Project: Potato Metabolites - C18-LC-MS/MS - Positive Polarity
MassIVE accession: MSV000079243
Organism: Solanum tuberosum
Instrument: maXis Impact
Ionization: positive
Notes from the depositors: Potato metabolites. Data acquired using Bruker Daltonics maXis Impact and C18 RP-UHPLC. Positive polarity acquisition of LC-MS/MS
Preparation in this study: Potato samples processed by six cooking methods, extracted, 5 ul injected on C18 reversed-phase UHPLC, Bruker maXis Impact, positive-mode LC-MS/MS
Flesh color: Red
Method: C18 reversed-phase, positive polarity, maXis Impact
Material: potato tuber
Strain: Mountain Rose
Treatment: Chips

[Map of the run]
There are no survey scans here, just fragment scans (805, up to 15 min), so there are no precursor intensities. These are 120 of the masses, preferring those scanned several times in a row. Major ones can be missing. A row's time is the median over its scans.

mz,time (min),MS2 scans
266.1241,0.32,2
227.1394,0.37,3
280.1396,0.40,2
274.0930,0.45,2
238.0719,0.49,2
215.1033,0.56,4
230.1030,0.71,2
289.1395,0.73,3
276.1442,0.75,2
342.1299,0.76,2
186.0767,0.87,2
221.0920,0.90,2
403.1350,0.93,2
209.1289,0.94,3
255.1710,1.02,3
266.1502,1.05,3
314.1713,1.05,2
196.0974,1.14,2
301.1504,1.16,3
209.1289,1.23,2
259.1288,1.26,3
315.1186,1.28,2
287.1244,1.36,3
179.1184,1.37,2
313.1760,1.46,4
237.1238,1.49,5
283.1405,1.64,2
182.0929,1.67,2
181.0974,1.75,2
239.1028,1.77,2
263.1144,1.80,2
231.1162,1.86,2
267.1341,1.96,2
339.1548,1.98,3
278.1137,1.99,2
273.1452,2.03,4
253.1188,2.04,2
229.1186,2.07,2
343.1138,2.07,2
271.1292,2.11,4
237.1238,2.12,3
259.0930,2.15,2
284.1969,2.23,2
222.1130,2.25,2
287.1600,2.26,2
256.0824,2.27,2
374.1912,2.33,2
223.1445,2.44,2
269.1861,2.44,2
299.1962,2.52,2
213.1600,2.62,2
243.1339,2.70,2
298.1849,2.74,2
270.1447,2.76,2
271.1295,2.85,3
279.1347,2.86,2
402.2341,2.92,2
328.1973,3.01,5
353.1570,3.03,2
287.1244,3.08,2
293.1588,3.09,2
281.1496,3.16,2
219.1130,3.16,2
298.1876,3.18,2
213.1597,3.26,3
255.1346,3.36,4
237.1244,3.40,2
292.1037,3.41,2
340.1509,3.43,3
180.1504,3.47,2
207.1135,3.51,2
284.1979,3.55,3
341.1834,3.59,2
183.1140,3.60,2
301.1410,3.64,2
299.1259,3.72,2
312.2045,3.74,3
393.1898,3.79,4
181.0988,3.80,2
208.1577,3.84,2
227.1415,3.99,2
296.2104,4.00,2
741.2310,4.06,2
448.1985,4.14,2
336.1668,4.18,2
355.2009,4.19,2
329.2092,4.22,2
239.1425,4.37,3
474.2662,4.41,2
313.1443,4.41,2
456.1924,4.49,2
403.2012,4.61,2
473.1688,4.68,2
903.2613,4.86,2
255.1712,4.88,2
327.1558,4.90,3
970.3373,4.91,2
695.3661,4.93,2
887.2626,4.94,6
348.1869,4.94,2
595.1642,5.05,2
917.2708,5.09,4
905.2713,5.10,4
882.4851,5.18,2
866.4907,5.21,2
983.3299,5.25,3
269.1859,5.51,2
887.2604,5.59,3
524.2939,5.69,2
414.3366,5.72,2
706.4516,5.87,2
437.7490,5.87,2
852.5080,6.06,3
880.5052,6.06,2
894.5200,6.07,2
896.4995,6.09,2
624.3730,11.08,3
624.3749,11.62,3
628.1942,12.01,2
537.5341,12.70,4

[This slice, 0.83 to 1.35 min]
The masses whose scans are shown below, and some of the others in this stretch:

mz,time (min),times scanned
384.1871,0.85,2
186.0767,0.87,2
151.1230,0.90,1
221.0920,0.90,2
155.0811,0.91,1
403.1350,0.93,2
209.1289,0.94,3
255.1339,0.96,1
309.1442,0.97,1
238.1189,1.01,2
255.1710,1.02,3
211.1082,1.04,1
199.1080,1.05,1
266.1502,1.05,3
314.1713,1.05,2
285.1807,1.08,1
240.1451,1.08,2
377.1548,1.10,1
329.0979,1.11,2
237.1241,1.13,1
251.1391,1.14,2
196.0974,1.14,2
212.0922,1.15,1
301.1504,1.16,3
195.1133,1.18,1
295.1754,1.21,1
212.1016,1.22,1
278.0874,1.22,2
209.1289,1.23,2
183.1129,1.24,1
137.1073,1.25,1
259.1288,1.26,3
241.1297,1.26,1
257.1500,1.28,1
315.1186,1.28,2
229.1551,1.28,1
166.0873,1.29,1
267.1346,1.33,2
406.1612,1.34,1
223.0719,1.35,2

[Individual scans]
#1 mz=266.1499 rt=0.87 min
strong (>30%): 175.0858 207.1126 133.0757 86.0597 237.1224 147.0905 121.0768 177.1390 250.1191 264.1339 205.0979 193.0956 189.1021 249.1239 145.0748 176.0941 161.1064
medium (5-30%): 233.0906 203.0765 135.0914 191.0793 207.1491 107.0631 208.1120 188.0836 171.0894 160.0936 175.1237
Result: Best ion formula, uncertain: C13H20N3O3+. Confidence 0.54.
Annotated peaks:
- 250.1191 C12H16N3O3+ loss of CH4
- 249.1239 C13H17N2O3+ loss of NH3
- 237.1224 C12H17N2O3+ loss of CH3N
- 207.1491 C12H19N2O+ loss of CHNO2
- 207.1126 C11H15N2O2+ loss of C2H5NO
- 205.0979 C11H13N2O2+ loss of C2H7NO
- 193.0956 C10H13N2O2+ loss of C3H7NO
- 189.1021 C11H13N2O+ loss of C2H7NO2
- 188.0836 C12H12O2+•
- 177.1390 C11H17N2+ loss of C2H3NO3
- 176.0941 C10H12N2O+•
- 175.1237 C11H15N2+ loss of C2H5NO3
- 175.0858 C10H11N2O+ loss of C3H9NO2
- 161.1064 C10H13N2+
- 145.0748 C9H9N2+
- 133.0757 C8H9N2+
- 121.0768 C7H9N2+
- 86.0597 C4H8NO+

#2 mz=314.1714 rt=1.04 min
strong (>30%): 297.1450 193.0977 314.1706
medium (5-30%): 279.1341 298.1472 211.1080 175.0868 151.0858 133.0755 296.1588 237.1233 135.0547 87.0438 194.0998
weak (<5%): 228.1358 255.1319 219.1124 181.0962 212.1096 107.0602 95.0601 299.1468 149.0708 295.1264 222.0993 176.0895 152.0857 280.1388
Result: C14H24N3O5+; most likely C14H20N2O5 as [M+NH4]+. No structure assigned. Confidence 0.85.
Annotated peaks:
- 314.1706 precursor
- 297.1450 C14H21N2O5+ loss of NH3
- 296.1588 C14H22N3O4+ loss of H2O
- 279.1341 C14H19N2O4+ loss of H2O + NH3
- 255.1319 C12H19N2O4+ loss of C2H5NO
- 237.1233 C12H17N2O3+ loss of C2H7NO2
- 219.1124 C12H15N2O2+
- 211.1080 C10H15N2O3+
- 193.0977 C10H13N2O2+
- 181.0962 C9H13N2O2+
- 151.0858 C8H11N2O+
- 135.0547 C7H7N2O+
- 133.0755 C8H9N2+
- 107.0602 C6H7N2+
- 87.0438 C4H7O2+

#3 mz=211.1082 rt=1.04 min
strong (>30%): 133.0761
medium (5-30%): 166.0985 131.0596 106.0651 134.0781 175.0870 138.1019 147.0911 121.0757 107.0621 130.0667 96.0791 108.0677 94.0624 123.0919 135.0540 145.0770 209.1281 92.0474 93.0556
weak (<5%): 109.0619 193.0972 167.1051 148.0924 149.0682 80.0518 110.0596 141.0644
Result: C10H15N2O3+; most likely C10H14N2O3 as [M+H]+. No structure assigned. Confidence 0.95.
Annotated peaks:
- 193.0972 C10H13N2O2+ loss of H2O
- 175.0870 C10H11N2O+ loss of 2 H2O
- 145.0770 C9H9N2+
- 135.0540 C7H7N2O+ loss of C3H8O2
- 133.0761 C8H9N2+ loss of C2H6O3
- 131.0596 C8H7N2+
- 123.0919 C7H11N2+ loss of C3H4O3
- 121.0757 C7H9N2+ loss of C3H6O3
- 110.0596 C6H8NO+
- 109.0619 C2H9N2O3+
- 106.0651 C7H8N+
- 93.0556 C3H9O3+

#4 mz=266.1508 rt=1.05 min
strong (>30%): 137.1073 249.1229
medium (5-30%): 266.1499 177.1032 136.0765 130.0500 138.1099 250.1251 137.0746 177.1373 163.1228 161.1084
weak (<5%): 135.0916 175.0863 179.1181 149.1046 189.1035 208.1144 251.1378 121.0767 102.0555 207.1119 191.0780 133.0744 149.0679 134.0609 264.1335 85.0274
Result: C13H20N3O3+; most likely C13H19N3O3 as [M+H]+. No structure assigned. Confidence 0.93. Likely class: Carboxylic acids and derivatives.
Annotated peaks:
- 266.1499 precursor
- 249.1229 C13H17N2O3+ loss of NH3
- 189.1035 C11H13N2O+ loss of C2H7NO2
- 179.1181 C10H15N2O+ loss of C3H5NO2
- 177.1373 C11H17N2+ loss of C2H3NO3
- 177.1032 C10H13N2O+ loss of C3H7NO2
- 175.0863 C10H11N2O+ loss of C3H9NO2
- 163.1228 C10H15N2+
- 161.1084 C10H13N2+
- 137.1073 C8H13N2+
- 136.0765 C8H10NO+
- 130.0500 C5H8NO3+

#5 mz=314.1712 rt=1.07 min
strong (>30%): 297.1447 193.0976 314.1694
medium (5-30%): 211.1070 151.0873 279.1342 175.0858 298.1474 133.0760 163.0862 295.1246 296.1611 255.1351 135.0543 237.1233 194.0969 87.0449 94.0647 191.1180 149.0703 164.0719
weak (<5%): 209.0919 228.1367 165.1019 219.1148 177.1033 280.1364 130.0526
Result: C14H24N3O5+; most likely C14H20N2O5 as [M+NH4]+. No structure assigned. Confidence 0.84.
Annotated peaks:
- 314.1694 precursor
- 297.1447 C14H21N2O5+ loss of NH3
- 296.1611 C14H22N3O4+ loss of H2O
- 279.1342 C14H19N2O4+ loss of H2O + NH3
- 255.1351 C12H19N2O4+ loss of C2H5NO
- 237.1233 C12H17N2O3+ loss of C2H7NO2
- 211.1070 C10H15N2O3+
- 209.0919 C10H13N2O3+
- 193.0976 C10H13N2O2+
- 191.1180 C11H15N2O+
- 177.1033 C10H13N2O+
- 165.1019 C9H13N2O+
- 163.0862 C9H11N2O+
- 151.0873 C8H11N2O+
- 149.0703 C8H9N2O+
- 135.0543 C7H7N2O+
- 133.0760 C8H9N2+
- 94.0647 C6H8N+
- 87.0449 C4H7O2+

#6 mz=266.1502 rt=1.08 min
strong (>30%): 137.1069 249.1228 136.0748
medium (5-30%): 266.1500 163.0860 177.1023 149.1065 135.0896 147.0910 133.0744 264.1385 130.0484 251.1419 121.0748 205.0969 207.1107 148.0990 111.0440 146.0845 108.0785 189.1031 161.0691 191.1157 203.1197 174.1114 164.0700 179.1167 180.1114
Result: Best ion formula, uncertain: C13H20N3O3+. Confidence 0.56.
Annotated peaks:
- 266.1500 precursor
- 249.1228 C13H17N2O3+ loss of NH3
- 205.0969 C11H13N2O2+ loss of C2H7NO
- 189.1031 C11H13N2O+ loss of C2H7NO2
- 179.1167 C10H15N2O+ loss of C3H5NO2
- 177.1023 C10H13N2O+ loss of C3H7NO2
- 174.1114 C8H16NO3+ loss of C5H4N2
- 164.0700 C9H10NO2+
- 163.0860 C9H11N2O+
- 149.1065 C9H13N2+
- 148.0990 C9H12N2+•
- 146.0845 C9H10N2+•
- 137.1069 C8H13N2+
- 136.0748 C8H10NO+
- 121.0748 C7H9N2+
- 111.0440 C6H7O2+

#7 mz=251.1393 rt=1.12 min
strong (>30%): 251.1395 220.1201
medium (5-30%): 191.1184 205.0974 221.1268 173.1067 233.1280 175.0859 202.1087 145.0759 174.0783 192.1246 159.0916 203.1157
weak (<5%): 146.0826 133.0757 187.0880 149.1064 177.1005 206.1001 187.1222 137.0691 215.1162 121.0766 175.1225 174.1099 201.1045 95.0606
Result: C13H19N2O3+; most likely C13H18N2O3 as [M+H]+. No structure assigned. Confidence 0.83.
Annotated peaks:
- 251.1395 precursor
- 233.1280 C13H17N2O2+ loss of H2O
- 221.1268 C12H17N2O2+ loss of CH2O
- 220.1201 C12H16N2O2+•
- 215.1162 C13H15N2O+ loss of 2 H2O
- 205.0974 C11H13N2O2+ loss of C2H6O
- 202.1087 C12H14N2O+•
- 191.1184 C11H15N2O+ loss of C2H4O2
- 187.1222 C12H15N2+ loss of CH2O2 + H2O
- 175.1225 C11H15N2+ loss of C2H4O3
- 175.0859 C10H11N2O+ loss of C3H8O2
- 174.0783 C10H10N2O+•
- 173.1067 C11H13N2+ loss of C2H6O3
- 159.0916 C10H11N2+ loss of C3H8O3
- 149.1064 C9H13N2+
- 146.0826 C9H10N2+•
- 145.0759 C9H9N2+
- 133.0757 C8H9N2+
- 121.0766 C7H9N2+
- 95.0606 C5H7N2+

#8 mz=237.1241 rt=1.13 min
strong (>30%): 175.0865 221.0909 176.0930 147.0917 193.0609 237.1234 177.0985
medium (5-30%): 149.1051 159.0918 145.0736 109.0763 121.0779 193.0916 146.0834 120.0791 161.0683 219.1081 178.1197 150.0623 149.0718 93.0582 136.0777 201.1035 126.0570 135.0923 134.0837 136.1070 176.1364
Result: Best ion formula, uncertain: C12H17N2O3+. Confidence 0.56.
Annotated peaks:
- 237.1234 precursor
- 221.0909 C11H13N2O3+ loss of CH4
- 201.1035 C12H13N2O+ loss of 2 H2O
- 193.0609 C9H9N2O3+ loss of C3H8
- 176.0930 C10H12N2O+•
- 175.0865 C10H11N2O+ loss of C2H6O2
- 159.0918 C10H11N2+ loss of C2H6O3
- 149.0718 C8H9N2O+ loss of C4H8O2
- 146.0834 C9H10N2+•
- 134.0837 C8H10N2+•
- 109.0763 C6H9N2+
- 93.0582 C6H7N+•

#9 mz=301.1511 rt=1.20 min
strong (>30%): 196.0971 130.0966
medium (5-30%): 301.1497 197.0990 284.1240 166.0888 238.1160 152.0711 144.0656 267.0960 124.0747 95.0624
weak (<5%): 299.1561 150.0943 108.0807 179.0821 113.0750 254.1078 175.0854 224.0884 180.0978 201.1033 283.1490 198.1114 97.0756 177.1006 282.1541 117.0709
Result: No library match. Tentative formulas, best first: C12H21N4O5+ 0.82. The first would be C12H20N4O5 as [M+H]+. Assuming C12H21N4O5+: fragments: 284.1240 C12H18N3O5+, 196.0971 C10H14NO3+, 179.0821 C9H11N2O2+, 175.0854 C10H11N2O+, 152.0711 C8H10NO2+, 144.0656 C6H10NO3+, 130.0966 C5H12N3O+, 124.0747 C7H10NO+, 108.0807 C7H10N+. Neutral losses: NH3 to 284.1240.

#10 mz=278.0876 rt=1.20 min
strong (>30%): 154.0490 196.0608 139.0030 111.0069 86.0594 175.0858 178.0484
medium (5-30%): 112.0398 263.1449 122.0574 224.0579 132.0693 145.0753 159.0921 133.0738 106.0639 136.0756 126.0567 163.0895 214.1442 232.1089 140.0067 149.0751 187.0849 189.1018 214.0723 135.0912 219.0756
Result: Best ion formula, uncertain: C10H16NO8+. Another ion of the same compound would help confirm this. Confidence 0.85.
Annotated peaks:
- 214.0723 C9H12NO5+ loss of CH2O2 + H2O
- 196.0608 C9H10NO4+
- 178.0484 C9H8NO3+
- 154.0490 C7H8NO3+
- 136.0756 C8H10NO+
- 112.0398 C5H6NO2+
- 111.0069 C5H3O3+
- 106.0639 C7H8N+
- 86.0594 C4H8NO+

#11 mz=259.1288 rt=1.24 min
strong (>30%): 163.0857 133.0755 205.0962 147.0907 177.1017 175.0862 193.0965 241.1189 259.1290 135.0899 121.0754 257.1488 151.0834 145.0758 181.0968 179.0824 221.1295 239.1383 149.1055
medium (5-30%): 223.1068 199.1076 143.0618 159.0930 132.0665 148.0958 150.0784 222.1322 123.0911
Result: C11H19N2O5+; most likely C11H18N2O5 as [M+H]+. No structure assigned. Confidence 0.95. Likely class: Diazines.
Annotated peaks:
- 259.1290 precursor
- 241.1189 C11H17N2O4+ loss of H2O
- 223.1068 C11H15N2O3+ loss of 2 H2O
- 205.0962 C11H13N2O2+ loss of 3 H2O
- 199.1076 C9H15N2O3+ loss of C2H4O2
- 193.0965 C10H13N2O2+
- 181.0968 C9H13N2O2+ loss of C2H6O3
- 179.0824 C9H11N2O2+
- 177.1017 C10H13N2O+
- 175.0862 C10H11N2O+
- 163.0857 C9H11N2O+
- 150.0784 C8H10N2O+•
- 145.0758 C9H9N2+
- 133.0755 C8H9N2+
- 132.0665 C5H10NO3+
- 123.0911 C7H11N2+
- 121.0754 C7H9N2+
Structure candidates for C11H18N2O5 [M+H]+, most likely first:
- 0.19 4-[5-(2,3-dihydroxypropyl)pyrazin-2-yl]butane-1,2,3-triol, OCC(O)Cc1cnc(CC(O)C(O)CO)cn1
- 0.19 4-[6-(2,3-dihydroxypropyl)pyrazin-2-yl]butane-1,2,3-triol, OCC(O)Cc1cncc(CC(O)C(O)CO)n1
- 0.62 not listed

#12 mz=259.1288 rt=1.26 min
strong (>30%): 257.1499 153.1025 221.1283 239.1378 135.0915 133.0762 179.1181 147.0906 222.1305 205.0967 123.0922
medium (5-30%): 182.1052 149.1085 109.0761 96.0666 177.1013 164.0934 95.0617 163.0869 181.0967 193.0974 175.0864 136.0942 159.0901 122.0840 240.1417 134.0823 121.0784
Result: Best ion formula, uncertain: C11H19N2O5+. Confidence 0.52.
Annotated peaks:
- 205.0967 C11H13N2O2+ loss of 3 H2O
- 193.0974 C10H13N2O2+
- 182.1052 C9H14N2O2+•
- 181.0967 C9H13N2O2+ loss of C2H6O3
- 179.1181 C10H15N2O+ loss of CH4O4
- 177.1013 C10H13N2O+
- 175.0864 C10H11N2O+
- 164.0934 C9H12N2O+•
- 163.0869 C9H11N2O+
- 153.1025 C8H13N2O+
- 133.0762 C8H9N2+
- 123.0922 C7H11N2+
- 122.0840 C7H10N2+•
- 109.0761 C6H9N2+

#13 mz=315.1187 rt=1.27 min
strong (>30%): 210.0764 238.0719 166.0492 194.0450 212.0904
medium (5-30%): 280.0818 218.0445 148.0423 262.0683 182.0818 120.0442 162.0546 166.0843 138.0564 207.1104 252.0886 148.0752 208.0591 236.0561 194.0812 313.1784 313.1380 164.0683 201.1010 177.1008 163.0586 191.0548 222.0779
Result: Composition C13H19N2O7+; not identified further. Confidence 0.94.
Annotated peaks:
- 280.0818 C13H14NO6+ loss of H2O + NH3
- 238.0719 C11H12NO5+ loss of C2H7NO2
- 236.0561 C11H10NO5+
- 218.0445 C11H8NO4+
- 212.0904 C10H14NO4+
- 210.0764 C10H12NO4+
- 208.0591 C10H10NO4+
- 201.1010 C12H13N2O+
- 194.0812 C10H12NO3+
- 194.0450 C9H8NO4+
- 191.0548 C7H11O6+
- 182.0818 C9H12NO3+
- 177.1008 C10H13N2O+
- 166.0492 C8H8NO3+
- 162.0546 C9H8NO2+
- 148.0752 C9H10NO+
- 120.0442 C7H6NO+

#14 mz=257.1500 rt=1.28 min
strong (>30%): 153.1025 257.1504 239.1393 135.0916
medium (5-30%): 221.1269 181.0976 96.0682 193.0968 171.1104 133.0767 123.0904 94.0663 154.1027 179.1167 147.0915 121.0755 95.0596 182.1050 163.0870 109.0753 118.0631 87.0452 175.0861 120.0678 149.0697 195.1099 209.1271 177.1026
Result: Best ion formula, uncertain: C12H21N2O4+. Confidence 0.64.
Annotated peaks:
- 257.1504 precursor
- 239.1393 C12H19N2O3+ loss of H2O
- 221.1269 C12H17N2O2+ loss of 2 H2O
- 209.1271 C11H17N2O2+ loss of CH4O2
- 193.0968 C10H13N2O2+
- 182.1050 C9H14N2O2+•
- 181.0976 C9H13N2O2+ loss of C3H8O2
- 179.1167 C10H15N2O+ loss of C2H6O3
- 177.1026 C10H13N2O+
- 175.0861 C10H11N2O+
- 163.0870 C9H11N2O+
- 153.1025 C8H13N2O+
- 133.0767 C8H9N2+
- 123.0904 C7H11N2+
- 121.0755 C7H9N2+
- 109.0753 C6H9N2+
- 95.0596 C5H7N2+
- 94.0663 C6H8N+
- 87.0452 C4H7O2+
Structure candidates for C12H20N2O4 [M+H]+, most likely first:
- 0.12 4-[5-(3,4-dihydroxybutyl)pyrazin-2-yl]butane-1,2-diol, OCC(O)CCc1cnc(CCC(O)CO)cn1
- 0.88 not listed

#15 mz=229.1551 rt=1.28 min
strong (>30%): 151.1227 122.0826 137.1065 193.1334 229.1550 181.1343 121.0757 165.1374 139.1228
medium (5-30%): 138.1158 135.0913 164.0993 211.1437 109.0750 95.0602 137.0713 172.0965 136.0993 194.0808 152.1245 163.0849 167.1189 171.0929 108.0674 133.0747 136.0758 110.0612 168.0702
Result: C11H21N2O3+; most likely C11H20N2O3 as [M+H]+. No structure assigned. Confidence 0.95.
Annotated peaks:
- 229.1550 precursor
- 211.1437 C11H19N2O2+ loss of H2O
- 193.1334 C11H17N2O+ loss of 2 H2O
- 181.1343 C10H17N2O+ loss of CH4O2
- 172.0965 C8H14NO3+ loss of C3H7N
- 167.1189 C9H15N2O+ loss of C2H6O2
- 165.1374 C10H17N2+ loss of CH2O2 + H2O
- 151.1227 C9H15N2+ loss of C2H6O3
- 139.1228 C8H15N2+ loss of C3H6O3
- 137.1065 C8H13N2+ loss of C3H8O3
- 136.0993 C8H12N2+•
- 136.0758 C8H10NO+
- 133.0747 C8H9N2+
- 122.0826 C7H10N2+•
- 121.0757 C7H9N2+
- 109.0750 C6H9N2+
- 108.0674 C6H8N2+•
- 95.0602 C5H7N2+

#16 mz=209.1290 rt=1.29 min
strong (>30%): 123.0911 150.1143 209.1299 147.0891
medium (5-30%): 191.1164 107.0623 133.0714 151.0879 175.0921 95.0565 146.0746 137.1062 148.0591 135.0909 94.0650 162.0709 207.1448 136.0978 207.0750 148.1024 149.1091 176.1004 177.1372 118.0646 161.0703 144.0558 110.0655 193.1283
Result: Best ion formula, uncertain: C11H17N2O2+.

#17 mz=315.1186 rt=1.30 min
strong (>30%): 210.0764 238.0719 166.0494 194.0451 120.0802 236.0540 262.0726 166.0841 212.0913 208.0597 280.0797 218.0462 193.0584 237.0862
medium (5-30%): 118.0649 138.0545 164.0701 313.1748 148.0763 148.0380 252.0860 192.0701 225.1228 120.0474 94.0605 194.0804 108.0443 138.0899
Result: Composition C13H19N2O7+; not identified further. Confidence 0.94.
Annotated peaks:
- 280.0797 C13H14NO6+ loss of H2O + NH3
- 262.0726 C13H12NO5+ loss of 2 H2O + NH3
- 252.0860 C12H14NO5+ loss of CH5NO2
- 238.0719 C11H12NO5+ loss of C2H7NO2
- 237.0862 C11H13N2O4+ loss of C2H6O3
- 236.0540 C11H10NO5+
- 225.1228 C11H17N2O3+ loss of C2H2O4
- 218.0462 C11H8NO4+
- 212.0913 C10H14NO4+
- 210.0764 C10H12NO4+
- 208.0597 C10H10NO4+
- 194.0804 C10H12NO3+
- 194.0451 C9H8NO4+
- 166.0494 C8H8NO3+
- 164.0701 C9H10NO2+
- 148.0763 C9H10NO+
- 148.0380 C8H6NO2+
- 138.0545 C7H8NO2+
- 120.0802 C8H10N+
- 118.0649 C8H8N+
- 108.0443 C6H6NO+

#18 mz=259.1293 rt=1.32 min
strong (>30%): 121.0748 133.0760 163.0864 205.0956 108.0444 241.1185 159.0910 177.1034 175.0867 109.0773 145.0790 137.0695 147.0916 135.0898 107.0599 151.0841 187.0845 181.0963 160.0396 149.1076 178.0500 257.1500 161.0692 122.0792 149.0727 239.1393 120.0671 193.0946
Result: C11H19N2O5+; most likely C11H18N2O5 as [M+H]+. No structure assigned. Confidence 0.96. Likely class: Diazines.
Annotated peaks:
- 241.1185 C11H17N2O4+ loss of H2O
- 205.0956 C11H13N2O2+ loss of 3 H2O
- 181.0963 C9H13N2O2+ loss of C2H6O3
- 178.0500 C9H8NO3+
- 177.1034 C10H13N2O+
- 175.0867 C10H11N2O+
- 163.0864 C9H11N2O+
- 160.0396 C9H6NO2+
- 159.0910 C10H11N2+
- 149.1076 C9H13N2+
- 133.0760 C8H9N2+
- 121.0748 C7H9N2+
- 120.0671 C7H8N2+•
- 108.0444 C6H6NO+
- 107.0599 C6H7N2+

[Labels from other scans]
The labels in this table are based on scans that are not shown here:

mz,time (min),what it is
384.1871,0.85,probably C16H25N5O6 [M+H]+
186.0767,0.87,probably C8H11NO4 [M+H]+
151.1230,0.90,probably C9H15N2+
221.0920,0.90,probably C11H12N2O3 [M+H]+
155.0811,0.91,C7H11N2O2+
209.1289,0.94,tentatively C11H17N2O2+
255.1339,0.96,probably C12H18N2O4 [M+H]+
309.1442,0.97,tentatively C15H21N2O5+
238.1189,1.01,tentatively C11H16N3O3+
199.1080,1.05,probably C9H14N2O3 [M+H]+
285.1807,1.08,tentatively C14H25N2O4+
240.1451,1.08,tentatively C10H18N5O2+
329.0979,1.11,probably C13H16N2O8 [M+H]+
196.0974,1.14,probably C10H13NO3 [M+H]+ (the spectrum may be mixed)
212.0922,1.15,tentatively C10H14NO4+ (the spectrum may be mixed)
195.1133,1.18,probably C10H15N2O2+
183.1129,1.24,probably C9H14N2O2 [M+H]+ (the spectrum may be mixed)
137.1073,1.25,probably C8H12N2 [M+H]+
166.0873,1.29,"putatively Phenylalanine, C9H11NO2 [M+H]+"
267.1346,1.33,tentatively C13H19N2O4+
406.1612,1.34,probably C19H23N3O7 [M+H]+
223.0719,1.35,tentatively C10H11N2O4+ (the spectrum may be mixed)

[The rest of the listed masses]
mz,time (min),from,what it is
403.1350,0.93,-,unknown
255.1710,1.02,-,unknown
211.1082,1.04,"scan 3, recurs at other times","probably C10H14N2O3 [M+H]+ (perhaps background, or a peak's tail)"
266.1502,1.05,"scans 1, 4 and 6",probably C13H19N3O3 [M+H]+
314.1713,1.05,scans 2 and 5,probably C14H20N2O5 [M+NH4]+
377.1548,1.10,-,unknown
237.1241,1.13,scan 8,tentatively C12H17N2O3+
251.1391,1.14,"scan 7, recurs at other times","probably C13H18N2O3 [M+H]+ (perhaps background, or a peak's tail)"
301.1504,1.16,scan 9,unknown
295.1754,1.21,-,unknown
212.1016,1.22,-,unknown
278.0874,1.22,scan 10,tentatively C10H16NO8+
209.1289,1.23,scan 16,tentatively C11H17N2O2+
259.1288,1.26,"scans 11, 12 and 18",probably C11H18N2O5 [M+H]+
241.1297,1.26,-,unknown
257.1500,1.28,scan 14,tentatively C12H21N2O4+
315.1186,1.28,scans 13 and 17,C13H19N2O7+
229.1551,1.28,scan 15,probably C11H20N2O3 [M+H]+